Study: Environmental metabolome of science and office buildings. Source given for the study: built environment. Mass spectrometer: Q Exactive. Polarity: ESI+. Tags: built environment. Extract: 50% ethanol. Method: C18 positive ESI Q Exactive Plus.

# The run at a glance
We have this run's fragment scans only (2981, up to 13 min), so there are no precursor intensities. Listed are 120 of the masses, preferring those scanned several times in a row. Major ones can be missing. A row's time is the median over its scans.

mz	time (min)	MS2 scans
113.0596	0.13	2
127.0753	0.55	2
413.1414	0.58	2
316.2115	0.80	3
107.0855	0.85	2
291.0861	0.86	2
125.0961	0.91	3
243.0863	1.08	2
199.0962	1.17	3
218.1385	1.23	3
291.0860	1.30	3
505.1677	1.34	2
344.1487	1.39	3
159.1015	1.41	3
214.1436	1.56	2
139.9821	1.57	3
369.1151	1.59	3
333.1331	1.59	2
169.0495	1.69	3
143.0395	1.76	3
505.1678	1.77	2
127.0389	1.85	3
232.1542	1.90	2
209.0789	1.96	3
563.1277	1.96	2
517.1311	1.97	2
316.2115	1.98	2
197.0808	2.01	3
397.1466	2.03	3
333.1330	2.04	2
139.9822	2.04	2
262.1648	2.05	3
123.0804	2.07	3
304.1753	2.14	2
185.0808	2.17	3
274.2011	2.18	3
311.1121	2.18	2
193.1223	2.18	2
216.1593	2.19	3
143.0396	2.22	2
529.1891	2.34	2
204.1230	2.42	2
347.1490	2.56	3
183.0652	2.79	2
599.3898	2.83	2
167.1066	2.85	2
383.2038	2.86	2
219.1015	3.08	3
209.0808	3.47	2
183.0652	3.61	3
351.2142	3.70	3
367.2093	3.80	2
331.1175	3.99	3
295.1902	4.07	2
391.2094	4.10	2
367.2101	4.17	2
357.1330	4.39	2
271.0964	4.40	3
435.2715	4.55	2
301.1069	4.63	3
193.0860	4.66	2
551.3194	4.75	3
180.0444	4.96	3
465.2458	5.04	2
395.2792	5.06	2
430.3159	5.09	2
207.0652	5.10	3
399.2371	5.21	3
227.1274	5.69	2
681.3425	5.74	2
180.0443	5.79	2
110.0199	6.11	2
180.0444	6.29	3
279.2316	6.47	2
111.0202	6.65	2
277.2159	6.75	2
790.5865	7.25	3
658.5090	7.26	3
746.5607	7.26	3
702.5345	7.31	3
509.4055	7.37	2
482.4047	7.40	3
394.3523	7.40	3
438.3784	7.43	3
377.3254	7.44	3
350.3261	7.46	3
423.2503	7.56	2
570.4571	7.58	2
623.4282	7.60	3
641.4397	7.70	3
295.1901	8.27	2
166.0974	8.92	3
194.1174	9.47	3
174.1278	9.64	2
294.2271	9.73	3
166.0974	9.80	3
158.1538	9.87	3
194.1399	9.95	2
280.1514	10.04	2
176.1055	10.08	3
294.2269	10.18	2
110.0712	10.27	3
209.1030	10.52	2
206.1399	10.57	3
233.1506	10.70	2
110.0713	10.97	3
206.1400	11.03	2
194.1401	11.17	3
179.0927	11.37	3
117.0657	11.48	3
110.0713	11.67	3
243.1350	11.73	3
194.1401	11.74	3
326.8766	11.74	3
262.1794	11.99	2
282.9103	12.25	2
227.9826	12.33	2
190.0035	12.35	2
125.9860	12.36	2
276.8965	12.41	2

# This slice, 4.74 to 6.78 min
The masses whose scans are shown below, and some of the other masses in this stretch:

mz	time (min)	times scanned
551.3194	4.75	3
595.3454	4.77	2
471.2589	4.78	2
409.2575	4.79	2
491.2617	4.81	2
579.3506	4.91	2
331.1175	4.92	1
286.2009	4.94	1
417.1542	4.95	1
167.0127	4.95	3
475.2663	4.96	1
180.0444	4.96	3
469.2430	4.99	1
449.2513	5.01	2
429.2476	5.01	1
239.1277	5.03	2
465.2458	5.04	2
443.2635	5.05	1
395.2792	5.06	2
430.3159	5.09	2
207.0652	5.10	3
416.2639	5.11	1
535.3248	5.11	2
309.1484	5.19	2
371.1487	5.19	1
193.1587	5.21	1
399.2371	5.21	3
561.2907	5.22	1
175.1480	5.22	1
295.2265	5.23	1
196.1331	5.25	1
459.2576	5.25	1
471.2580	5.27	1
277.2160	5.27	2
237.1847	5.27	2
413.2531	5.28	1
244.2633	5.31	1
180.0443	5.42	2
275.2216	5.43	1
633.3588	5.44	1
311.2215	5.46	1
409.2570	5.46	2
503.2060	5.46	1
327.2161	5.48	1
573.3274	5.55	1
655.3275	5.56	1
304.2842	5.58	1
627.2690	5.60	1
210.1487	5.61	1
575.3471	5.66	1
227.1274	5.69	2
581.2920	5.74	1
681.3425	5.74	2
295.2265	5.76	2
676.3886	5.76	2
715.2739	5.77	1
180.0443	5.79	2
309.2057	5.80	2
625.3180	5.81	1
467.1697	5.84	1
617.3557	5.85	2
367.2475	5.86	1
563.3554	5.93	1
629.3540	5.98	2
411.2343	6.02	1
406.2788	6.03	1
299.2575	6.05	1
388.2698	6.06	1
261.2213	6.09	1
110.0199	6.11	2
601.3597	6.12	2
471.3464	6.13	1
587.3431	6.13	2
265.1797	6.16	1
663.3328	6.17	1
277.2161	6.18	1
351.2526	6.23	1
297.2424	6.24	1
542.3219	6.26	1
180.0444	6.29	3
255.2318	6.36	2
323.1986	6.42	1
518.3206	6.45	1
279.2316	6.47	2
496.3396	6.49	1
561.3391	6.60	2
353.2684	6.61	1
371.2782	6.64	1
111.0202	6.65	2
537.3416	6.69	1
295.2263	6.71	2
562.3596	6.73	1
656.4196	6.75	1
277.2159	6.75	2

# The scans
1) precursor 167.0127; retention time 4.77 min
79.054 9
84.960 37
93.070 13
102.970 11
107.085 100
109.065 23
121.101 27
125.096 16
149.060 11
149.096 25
Likely inorganic or metal-containing ion. This scan alone may not settle the call. Confidence 0.78.

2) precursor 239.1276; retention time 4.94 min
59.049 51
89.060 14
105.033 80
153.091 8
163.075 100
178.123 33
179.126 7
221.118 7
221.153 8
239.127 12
Ion C13H19O4+, likely [M+H]+ of C13H18O4; structure open. Confidence 0.93. Class: Benzene and substituted derivatives.
Annotated peaks:
m/z 59.049 C3H7O+
m/z 89.060 C4H9O2+
m/z 105.033 C7H5O+
m/z 153.091 C9H13O2+
m/z 163.075 C10H11O2+
m/z 221.118 C13H17O3+
m/z 239.127 C13H19O4+ precursor

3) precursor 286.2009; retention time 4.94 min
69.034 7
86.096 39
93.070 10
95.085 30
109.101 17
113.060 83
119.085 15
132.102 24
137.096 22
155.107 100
The ion is C15H28NO4+. Confidence 0.99. Class: Carboxylic acids and derivatives.
Annotated peaks:
m/z 69.034 C4H5O+
m/z 86.096 C5H12N+
m/z 93.070 C7H9+
m/z 95.085 C7H11+
m/z 109.101 C8H13+
m/z 113.060 C6H9O2+
m/z 119.085 C9H11+
m/z 132.102 C6H14NO2+
m/z 137.096 C9H13O+
m/z 155.107 C9H15O2+

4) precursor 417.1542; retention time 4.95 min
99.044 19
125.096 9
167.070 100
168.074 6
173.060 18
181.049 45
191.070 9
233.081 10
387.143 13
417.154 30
The ion is C22H25O8+. Confidence 0.98.
Annotated peaks:
m/z 99.044 C5H7O2+
m/z 167.070 C9H11O3+
m/z 173.060 C11H9O2+
m/z 181.049 C9H9O4+
m/z 191.070 C11H11O3+
m/z 233.081 C13H13O4+
m/z 387.143 C21H23O7+
m/z 417.154 C22H25O8+ precursor

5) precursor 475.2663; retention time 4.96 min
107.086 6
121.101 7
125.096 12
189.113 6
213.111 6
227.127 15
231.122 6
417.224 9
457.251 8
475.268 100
By mass alone: 107.086 C8H11+. Candidate ion formulas, none certain: C25H40NaO7+, score 0.13.

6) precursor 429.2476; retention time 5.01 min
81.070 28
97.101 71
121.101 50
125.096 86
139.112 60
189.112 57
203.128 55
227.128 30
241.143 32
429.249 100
The ion is C22H37O8+. Confidence 0.98.
Annotated peaks:
m/z 81.070 C6H9+
m/z 97.101 C7H13+
m/z 139.112 C9H15O+
m/z 189.112 C9H17O4+
m/z 203.128 C10H19O4+
m/z 227.128 C12H19O4+
m/z 241.143 C13H21O4+
m/z 429.249 C22H37O8+ precursor

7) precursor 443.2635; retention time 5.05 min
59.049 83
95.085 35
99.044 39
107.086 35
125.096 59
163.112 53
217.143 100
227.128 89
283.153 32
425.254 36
Tentative composition C23H39O8+. Confidence 0.56.
Annotated peaks:
m/z 59.049 C3H7O+
m/z 95.085 C7H11+
m/z 99.044 C5H7O2+
m/z 107.086 C8H11+
m/z 163.112 C11H15O+
m/z 217.143 C11H21O4+
m/z 227.128 C12H19O4+
m/z 283.153 C15H23O5+
m/z 425.254 C23H37O7+

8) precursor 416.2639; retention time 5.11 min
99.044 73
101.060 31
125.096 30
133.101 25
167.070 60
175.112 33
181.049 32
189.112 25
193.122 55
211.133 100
Ion C21H38NO7+, likely [M+NH4]+ of C21H34O7; structure open. Confidence 0.88.
Annotated peaks:
m/z 99.044 C5H7O2+
m/z 101.060 C5H9O2+
m/z 133.101 C10H13+
m/z 167.070 C9H11O3+
m/z 175.112 C12H15O+
m/z 181.049 C9H9O4+
m/z 189.112 C9H17O4+
m/z 193.122 C12H17O2+
m/z 211.133 C12H19O3+

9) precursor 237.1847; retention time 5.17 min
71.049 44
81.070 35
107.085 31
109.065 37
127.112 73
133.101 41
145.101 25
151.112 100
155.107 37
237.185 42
The ion is C15H25O2+. Confidence 1.00.
Annotated peaks:
m/z 71.049 C4H7O+
m/z 81.070 C6H9+
m/z 107.085 C8H11+
m/z 109.065 C7H9O+
m/z 127.112 C8H15O+
m/z 133.101 C10H13+
m/z 151.112 C10H15O+
m/z 155.107 C9H15O2+
m/z 237.185 C15H25O2+ precursor

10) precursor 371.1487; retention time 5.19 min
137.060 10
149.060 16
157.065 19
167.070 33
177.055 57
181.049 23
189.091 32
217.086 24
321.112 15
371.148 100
The ion is C21H23O6+. Confidence 1.00.
Annotated peaks:
m/z 137.060 C8H9O2+
m/z 149.060 C9H9O2+
m/z 157.065 C11H9O+
m/z 167.070 C9H11O3+
m/z 177.055 C10H9O3+
m/z 181.049 C9H9O4+
m/z 189.091 C12H13O2+
m/z 217.086 C13H13O3+
m/z 321.112 C20H17O4+
m/z 371.148 C21H23O6+ precursor

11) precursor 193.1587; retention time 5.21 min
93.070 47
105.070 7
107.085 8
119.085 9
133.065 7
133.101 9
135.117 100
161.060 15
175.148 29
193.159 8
The ion is C13H21O+. Confidence 1.00.
Annotated peaks:
m/z 93.070 C7H9+
m/z 105.070 C8H9+
m/z 107.085 C8H11+
m/z 119.085 C9H11+
m/z 133.101 C10H13+
m/z 135.117 C10H15+
m/z 175.148 C13H19+
m/z 193.159 C13H21O+ precursor

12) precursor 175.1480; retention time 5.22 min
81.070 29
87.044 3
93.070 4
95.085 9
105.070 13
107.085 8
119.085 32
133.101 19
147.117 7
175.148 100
The ion is C13H19+. Confidence 1.00.
Candidates for C13H20O [M+H-H2O]+, with the chance of each:
2,5,5-trimethyl-1,3,6,7-tetrahydronaphthalen-2-ol, CC1(O)CC=C2C(=CCCC2(C)C)C1: 12%
CC1=CC2=CC(O)CC(C)(C)C2CC1 (in silico): 3%
not listed: 85%
Annotated peaks:
m/z 81.070 C6H9+
m/z 93.070 C7H9+
m/z 95.085 C7H11+
m/z 105.070 C8H9+
m/z 107.085 C8H11+
m/z 119.085 C9H11+
m/z 133.101 C10H13+
m/z 147.117 C11H15+
m/z 175.148 C13H19+ precursor

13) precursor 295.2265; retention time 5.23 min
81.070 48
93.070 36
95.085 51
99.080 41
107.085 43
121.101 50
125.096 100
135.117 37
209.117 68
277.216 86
The ion is C18H31O3+. Confidence 1.00.
Annotated peaks:
m/z 81.070 C6H9+
m/z 93.070 C7H9+
m/z 95.085 C7H11+
m/z 99.080 C6H11O+
m/z 107.085 C8H11+
m/z 135.117 C10H15+
m/z 209.117 C12H17O3+
m/z 277.216 C18H29O2+

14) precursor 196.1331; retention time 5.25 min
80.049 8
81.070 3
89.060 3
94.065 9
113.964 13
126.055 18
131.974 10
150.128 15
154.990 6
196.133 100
The ion is C11H18NO2+. Confidence 0.99.
Annotated peaks:
m/z 80.049 C5H6N+
m/z 81.070 C6H9+
m/z 94.065 C6H8N+
m/z 126.055 C6H8NO2+
m/z 150.128 C10H16N+
m/z 196.133 C11H18NO2+ precursor

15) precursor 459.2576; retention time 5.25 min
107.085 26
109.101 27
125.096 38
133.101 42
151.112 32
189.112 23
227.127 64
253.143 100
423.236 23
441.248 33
The ion is C23H39O9+. Confidence 0.96.
Annotated peaks:
m/z 107.085 C8H11+
m/z 109.101 C8H13+
m/z 133.101 C10H13+
m/z 151.112 C10H15O+
m/z 189.112 C9H17O4+
m/z 227.127 C12H19O4+
m/z 253.143 C14H21O4+
m/z 423.236 C23H35O7+
m/z 441.248 C23H37O8+

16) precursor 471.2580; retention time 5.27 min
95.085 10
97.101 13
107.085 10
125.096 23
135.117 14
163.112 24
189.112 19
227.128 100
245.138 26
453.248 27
Tentative composition C24H39O9+. Confidence 0.89.
Annotated peaks:
m/z 95.085 C7H11+
m/z 97.101 C7H13+
m/z 107.085 C8H11+
m/z 135.117 C10H15+
m/z 163.112 C11H15O+
m/z 189.112 C9H17O4+
m/z 227.128 C12H19O4+
m/z 245.138 C12H21O5+
m/z 453.248 C24H37O8+

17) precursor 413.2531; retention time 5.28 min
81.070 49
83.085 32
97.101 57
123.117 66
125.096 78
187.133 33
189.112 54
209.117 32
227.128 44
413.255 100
Tentative composition C22H37O7+. Confidence 0.64.
Annotated peaks:
m/z 81.070 C6H9+
m/z 83.085 C6H11+
m/z 97.101 C7H13+
m/z 123.117 C9H15+
m/z 187.133 C10H19O3+
m/z 189.112 C9H17O4+
m/z 209.117 C12H17O3+
m/z 227.128 C12H19O4+
m/z 413.255 C22H37O7+ precursor

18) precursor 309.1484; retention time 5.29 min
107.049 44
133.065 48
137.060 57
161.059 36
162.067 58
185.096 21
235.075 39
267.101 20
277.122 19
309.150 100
The ion is C20H21O3+. Confidence 0.98.
Annotated peaks:
m/z 107.049 C7H7O+
m/z 133.065 C9H9O+
m/z 137.060 C8H9O2+
m/z 161.059 C10H9O2+
m/z 162.067 C10H10O2+•
m/z 185.096 C13H13O+
m/z 235.075 C16H11O2+
m/z 267.101 C17H15O3+
m/z 277.122 C19H17O2+
m/z 309.150 C20H21O3+ precursor

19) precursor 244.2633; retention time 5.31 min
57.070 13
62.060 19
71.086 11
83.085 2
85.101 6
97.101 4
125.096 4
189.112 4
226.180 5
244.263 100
Ion C15H34NO+, likely [M+H]+ of C15H33NO; structure open. Confidence 0.98.
Candidates for C15H33NO [M+H]+, with the chance of each:
2-(tridecan-2-ylamino)ethanol, CCCCCCCCCCCC(C)NCCO: 23%
not listed: 77%
Annotated peaks:
m/z 57.070 C4H9+
m/z 62.060 C2H8NO+
m/z 71.086 C5H11+
m/z 83.085 C6H11+
m/z 85.101 C6H13+
m/z 97.101 C7H13+
m/z 244.263 C15H34NO+ precursor

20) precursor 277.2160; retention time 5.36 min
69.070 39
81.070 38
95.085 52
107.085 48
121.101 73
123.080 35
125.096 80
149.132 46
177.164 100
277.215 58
The ion is C18H29O2+. Confidence 1.00. Class: Prenol lipids.
Annotated peaks:
m/z 69.070 C5H9+
m/z 81.070 C6H9+
m/z 95.085 C7H11+
m/z 107.085 C8H11+
m/z 123.080 C8H11O+
m/z 149.132 C11H17+
m/z 177.164 C13H21+
m/z 277.215 C18H29O2+ precursor

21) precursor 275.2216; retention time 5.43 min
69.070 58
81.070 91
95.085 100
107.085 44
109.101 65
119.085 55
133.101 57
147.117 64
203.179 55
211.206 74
Ion C15H31O4+, likely [M+H]+ of C15H30O4; structure open. Confidence 0.98.
Annotated peaks:
m/z 69.070 C5H9+
m/z 81.070 C6H9+
m/z 95.085 C7H11+
m/z 107.085 C8H11+
m/z 109.101 C8H13+
m/z 119.085 C9H11+
m/z 133.101 C10H13+
m/z 147.117 C11H15+
m/z 203.179 C15H23+
m/z 211.206 C14H27O+

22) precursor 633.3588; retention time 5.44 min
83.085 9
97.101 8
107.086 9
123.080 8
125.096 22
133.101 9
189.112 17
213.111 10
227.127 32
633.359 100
The ion is C30H53N2O12+. Another ion of the same compound would help confirm this. Confidence 0.92.
Annotated peaks:
m/z 83.085 C6H11+
m/z 97.101 C7H13+
m/z 107.086 C8H11+
m/z 123.080 C8H11O+
m/z 133.101 C10H13+
m/z 189.112 C9H17O4+
m/z 213.111 C11H17O4+
m/z 227.127 C12H19O4+
m/z 633.359 C30H53N2O12+ precursor

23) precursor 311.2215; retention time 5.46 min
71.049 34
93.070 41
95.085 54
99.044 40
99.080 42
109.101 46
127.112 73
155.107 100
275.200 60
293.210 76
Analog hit: 8-hydroxy-8-(3-octyloxiran-2-yl)octanoic acid | CCCCCCCCC1OC1C(O)CCCCCCC(=O)O | [M+H-H2O]+ | delta +13.9793 | +O -H2. That gives C18H31O4+. The formula is firmer than the structure.
Annotated peaks:
m/z 71.049 C4H7O+
m/z 93.070 C7H9+
m/z 95.085 C7H11+
m/z 99.044 C5H7O2+
m/z 99.080 C6H11O+
m/z 109.101 C8H13+
m/z 155.107 C9H15O2+
m/z 275.200 C18H27O2+
m/z 293.210 C18H29O3+

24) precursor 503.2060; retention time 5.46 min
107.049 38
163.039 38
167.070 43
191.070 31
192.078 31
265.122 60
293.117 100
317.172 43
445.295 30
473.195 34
Tentative composition C30H31O7+. Confidence 0.63.
Annotated peaks:
m/z 107.049 C7H7O+
m/z 163.039 C9H7O3+
m/z 167.070 C9H11O3+
m/z 191.070 C11H11O3+
m/z 192.078 C11H12O3+•
m/z 265.122 C18H17O2+
m/z 293.117 C19H17O3+
m/z 473.195 C29H29O6+

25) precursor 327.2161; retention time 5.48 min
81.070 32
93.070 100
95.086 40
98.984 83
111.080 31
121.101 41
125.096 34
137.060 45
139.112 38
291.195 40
Ion C18H31O5+, likely [M+H]+ of C18H30O5; structure open. Confidence 0.91.
Annotated peaks:
m/z 81.070 C6H9+
m/z 93.070 C7H9+
m/z 95.086 C7H11+
m/z 111.080 C7H11O+
m/z 137.060 C8H9O2+
m/z 139.112 C9H15O+
m/z 291.195 C18H27O3+

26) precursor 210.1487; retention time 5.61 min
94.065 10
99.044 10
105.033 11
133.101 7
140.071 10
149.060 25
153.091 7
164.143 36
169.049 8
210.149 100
Ion C12H20NO2+, likely [M+H]+ of C12H19NO2; structure open. Confidence 0.96.
Annotated peaks:
m/z 94.065 C6H8N+
m/z 99.044 C5H7O2+
m/z 105.033 C7H5O+
m/z 133.101 C10H13+
m/z 140.071 C7H10NO2+
m/z 153.091 C9H13O2+
m/z 164.143 C11H18N+
m/z 210.149 C12H20NO2+ precursor

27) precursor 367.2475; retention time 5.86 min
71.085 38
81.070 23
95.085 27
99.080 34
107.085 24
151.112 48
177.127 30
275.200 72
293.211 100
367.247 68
Tentative composition C21H35O5+. Confidence 0.85.
Annotated peaks:
m/z 71.085 C5H11+
m/z 81.070 C6H9+
m/z 95.085 C7H11+
m/z 99.080 C6H11O+
m/z 107.085 C8H11+
m/z 151.112 C10H15O+
m/z 177.127 C12H17O+
m/z 275.200 C18H27O2+
m/z 293.211 C18H29O3+
m/z 367.247 C21H35O5+ precursor

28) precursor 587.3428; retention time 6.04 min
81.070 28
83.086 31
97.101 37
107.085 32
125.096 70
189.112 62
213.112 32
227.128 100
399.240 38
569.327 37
The ion is C30H51O11+. Another ion of the same compound would help confirm this. Confidence 0.92.
Annotated peaks:
m/z 81.070 C6H9+
m/z 83.086 C6H11+
m/z 97.101 C7H13+
m/z 107.085 C8H11+
m/z 189.112 C9H17O4+
m/z 213.112 C11H17O4+
m/z 227.128 C12H19O4+

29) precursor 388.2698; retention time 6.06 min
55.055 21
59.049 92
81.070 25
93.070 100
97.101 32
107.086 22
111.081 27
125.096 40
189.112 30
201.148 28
Ion C20H38NO6+, likely [M+NH4]+ of C20H34O6; structure open. Confidence 0.83.
Annotated peaks:
m/z 55.055 C4H7+
m/z 59.049 C3H7O+
m/z 81.070 C6H9+
m/z 93.070 C7H9+
m/z 97.101 C7H13+
m/z 107.086 C8H11+
m/z 111.081 C7H11O+
m/z 189.112 C9H17O4+
m/z 201.148 C11H21O3+

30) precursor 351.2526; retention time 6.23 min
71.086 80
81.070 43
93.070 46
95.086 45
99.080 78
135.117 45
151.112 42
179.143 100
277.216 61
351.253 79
The ion is C21H35O4+. Confidence 1.00.
Annotated peaks:
m/z 71.086 C5H11+
m/z 81.070 C6H9+
m/z 93.070 C7H9+
m/z 95.086 C7H11+
m/z 99.080 C6H11O+
m/z 135.117 C10H15+
m/z 151.112 C10H15O+
m/z 179.143 C12H19O+
m/z 277.216 C18H29O2+
m/z 351.253 C21H35O4+ precursor

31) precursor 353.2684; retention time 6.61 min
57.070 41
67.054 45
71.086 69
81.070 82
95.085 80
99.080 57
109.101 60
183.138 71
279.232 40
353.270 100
The ion is C21H37O4+. Confidence 1.00.
Annotated peaks:
m/z 57.070 C4H9+
m/z 67.054 C5H7+
m/z 71.086 C5H11+
m/z 81.070 C6H9+
m/z 95.085 C7H11+
m/z 99.080 C6H11O+
m/z 109.101 C8H13+
m/z 183.138 C11H19O2+
m/z 279.232 C18H31O2+
m/z 353.270 C21H37O4+ precursor

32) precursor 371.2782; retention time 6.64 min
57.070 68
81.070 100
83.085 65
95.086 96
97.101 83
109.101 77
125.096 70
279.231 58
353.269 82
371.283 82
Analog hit: MG 18:1 | [M+H]+ | delta +13.9793 | +O -H2. That gives C21H38O5 ([M+H]+). The formula is firmer than the structure.
Annotated peaks:
m/z 57.070 C4H9+
m/z 81.070 C6H9+
m/z 83.085 C6H11+
m/z 95.086 C7H11+
m/z 97.101 C7H13+
m/z 109.101 C8H13+
m/z 279.231 C18H31O2+
m/z 353.269 C21H37O4+
m/z 371.283 C21H39O5+ precursor

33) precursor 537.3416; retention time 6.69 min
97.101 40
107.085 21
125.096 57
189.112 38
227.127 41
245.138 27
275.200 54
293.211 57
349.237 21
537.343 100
Best formula C30H48O8 as [M+H]+; not identified further.
Annotated peaks:
m/z 97.101 C7H13+
m/z 107.085 C8H11+
m/z 189.112 C9H17O4+
m/z 227.127 C12H19O4+
m/z 245.138 C12H21O5+
m/z 275.200 C18H27O2+
m/z 293.211 C18H29O3+
m/z 349.237 C21H33O4+
m/z 537.343 C30H49O8+ precursor

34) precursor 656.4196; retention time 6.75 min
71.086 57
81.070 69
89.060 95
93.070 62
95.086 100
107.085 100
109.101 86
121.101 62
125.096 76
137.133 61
By mass alone: 137.133 C10H17+, 109.101 C8H13+, 107.085 C8H11+, 95.086 C7H11+, 93.070 C7H9+, 89.060 C4H9O2+, 81.070 C6H9+, 71.086 C5H11+. Possible markers: 89.060 (polyethylene glycol unit).

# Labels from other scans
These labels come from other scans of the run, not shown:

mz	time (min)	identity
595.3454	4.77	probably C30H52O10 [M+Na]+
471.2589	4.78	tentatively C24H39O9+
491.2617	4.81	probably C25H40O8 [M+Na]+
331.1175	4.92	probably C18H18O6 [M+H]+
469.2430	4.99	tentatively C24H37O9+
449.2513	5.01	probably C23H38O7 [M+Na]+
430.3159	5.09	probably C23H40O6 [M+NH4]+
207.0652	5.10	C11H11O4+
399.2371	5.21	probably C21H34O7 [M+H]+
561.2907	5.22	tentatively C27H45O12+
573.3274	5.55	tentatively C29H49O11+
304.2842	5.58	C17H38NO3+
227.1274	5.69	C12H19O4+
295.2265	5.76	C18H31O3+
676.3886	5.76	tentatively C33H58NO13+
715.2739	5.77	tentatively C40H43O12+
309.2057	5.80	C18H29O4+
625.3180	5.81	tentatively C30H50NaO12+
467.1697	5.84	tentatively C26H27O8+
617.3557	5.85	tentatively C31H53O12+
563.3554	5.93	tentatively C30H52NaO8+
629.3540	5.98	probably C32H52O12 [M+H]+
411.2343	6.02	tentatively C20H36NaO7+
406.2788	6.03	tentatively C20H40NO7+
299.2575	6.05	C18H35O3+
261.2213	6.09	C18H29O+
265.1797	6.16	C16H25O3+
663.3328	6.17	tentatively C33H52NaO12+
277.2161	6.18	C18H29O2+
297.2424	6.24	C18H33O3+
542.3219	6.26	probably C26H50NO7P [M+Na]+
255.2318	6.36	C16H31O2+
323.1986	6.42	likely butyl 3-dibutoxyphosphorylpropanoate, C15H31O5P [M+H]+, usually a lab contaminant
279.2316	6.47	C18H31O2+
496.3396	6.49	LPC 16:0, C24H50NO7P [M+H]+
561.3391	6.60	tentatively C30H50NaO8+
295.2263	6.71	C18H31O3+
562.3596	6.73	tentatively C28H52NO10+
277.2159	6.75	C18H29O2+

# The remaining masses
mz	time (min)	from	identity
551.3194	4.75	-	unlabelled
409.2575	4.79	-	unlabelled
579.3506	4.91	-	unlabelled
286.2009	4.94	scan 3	C15H28NO4+
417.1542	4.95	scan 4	C22H25O8+
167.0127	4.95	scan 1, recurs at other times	probably an inorganic or metal-containing ion (perhaps background, or a peak's tail)
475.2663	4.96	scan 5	unlabelled
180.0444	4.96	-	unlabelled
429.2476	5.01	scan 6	C22H37O8+
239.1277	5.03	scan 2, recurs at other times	probably C13H18O4 [M+H]+ (perhaps background, or a peak's tail)
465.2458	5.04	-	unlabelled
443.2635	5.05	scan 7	tentatively C23H39O8+
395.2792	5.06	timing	probably [M+H-H2O]+ of the molecule that gives 430.3159 (C23H40O6)
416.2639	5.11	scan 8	probably C21H34O7 [M+NH4]+
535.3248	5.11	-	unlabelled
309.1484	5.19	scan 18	C20H21O3+
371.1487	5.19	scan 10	C21H23O6+
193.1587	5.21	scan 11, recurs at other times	C13H21O+ (perhaps background, or a peak's tail)
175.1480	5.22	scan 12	C13H19+
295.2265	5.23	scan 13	C18H31O3+
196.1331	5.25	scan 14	C11H18NO2+
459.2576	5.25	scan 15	C23H39O9+
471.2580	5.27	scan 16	tentatively C24H39O9+
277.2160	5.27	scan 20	C18H29O2+
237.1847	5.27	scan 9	C15H25O2+
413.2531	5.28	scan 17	tentatively C22H37O7+
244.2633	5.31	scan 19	probably C15H33NO [M+H]+
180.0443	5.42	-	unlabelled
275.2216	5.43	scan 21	probably C15H30O4 [M+H]+
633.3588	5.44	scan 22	probably C30H53N2O12+
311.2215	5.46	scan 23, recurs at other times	C18H31O4+ (perhaps background, or a peak's tail)
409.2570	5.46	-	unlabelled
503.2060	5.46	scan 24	tentatively C30H31O7+
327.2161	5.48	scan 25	probably C18H30O5 [M+H]+
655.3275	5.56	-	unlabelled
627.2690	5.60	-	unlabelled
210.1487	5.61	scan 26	probably C12H19NO2 [M+H]+
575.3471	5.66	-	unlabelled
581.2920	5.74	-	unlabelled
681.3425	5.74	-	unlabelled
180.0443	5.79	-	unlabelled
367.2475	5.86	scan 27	tentatively C21H35O5+
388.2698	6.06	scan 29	probably C20H34O6 [M+NH4]+
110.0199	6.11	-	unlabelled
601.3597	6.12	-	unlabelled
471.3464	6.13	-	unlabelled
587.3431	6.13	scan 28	probably C30H51O11+
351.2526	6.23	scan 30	C21H35O4+
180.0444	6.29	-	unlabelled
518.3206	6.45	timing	probably [M+Na]+ of the molecule that gives 496.3396 (LPC 16:0)
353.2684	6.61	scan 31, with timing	probably [M+H-H2O]+ of the molecule that gives 371.2782 (C21H38O5)
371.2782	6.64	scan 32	probably C21H38O5 [M+H]+
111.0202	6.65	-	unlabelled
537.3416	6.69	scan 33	probably C30H48O8 [M+H]+
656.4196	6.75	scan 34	unlabelled

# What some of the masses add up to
- At 5.09 min, 2 masses probably come from one molecule, C23H40O6: 430.3159 [M+NH4]+ and 395.2792 [M+H-H2O]+.
- At 6.49 min, 2 masses probably come from one molecule, LPC 16:0 (C24H50NO7P): 496.3396 [M+H]+ and 518.3206 [M+Na]+.
- At 6.64 min, 2 masses probably come from one molecule, C21H38O5: 371.2782 [M+H]+ and 353.2684 [M+H-H2O]+.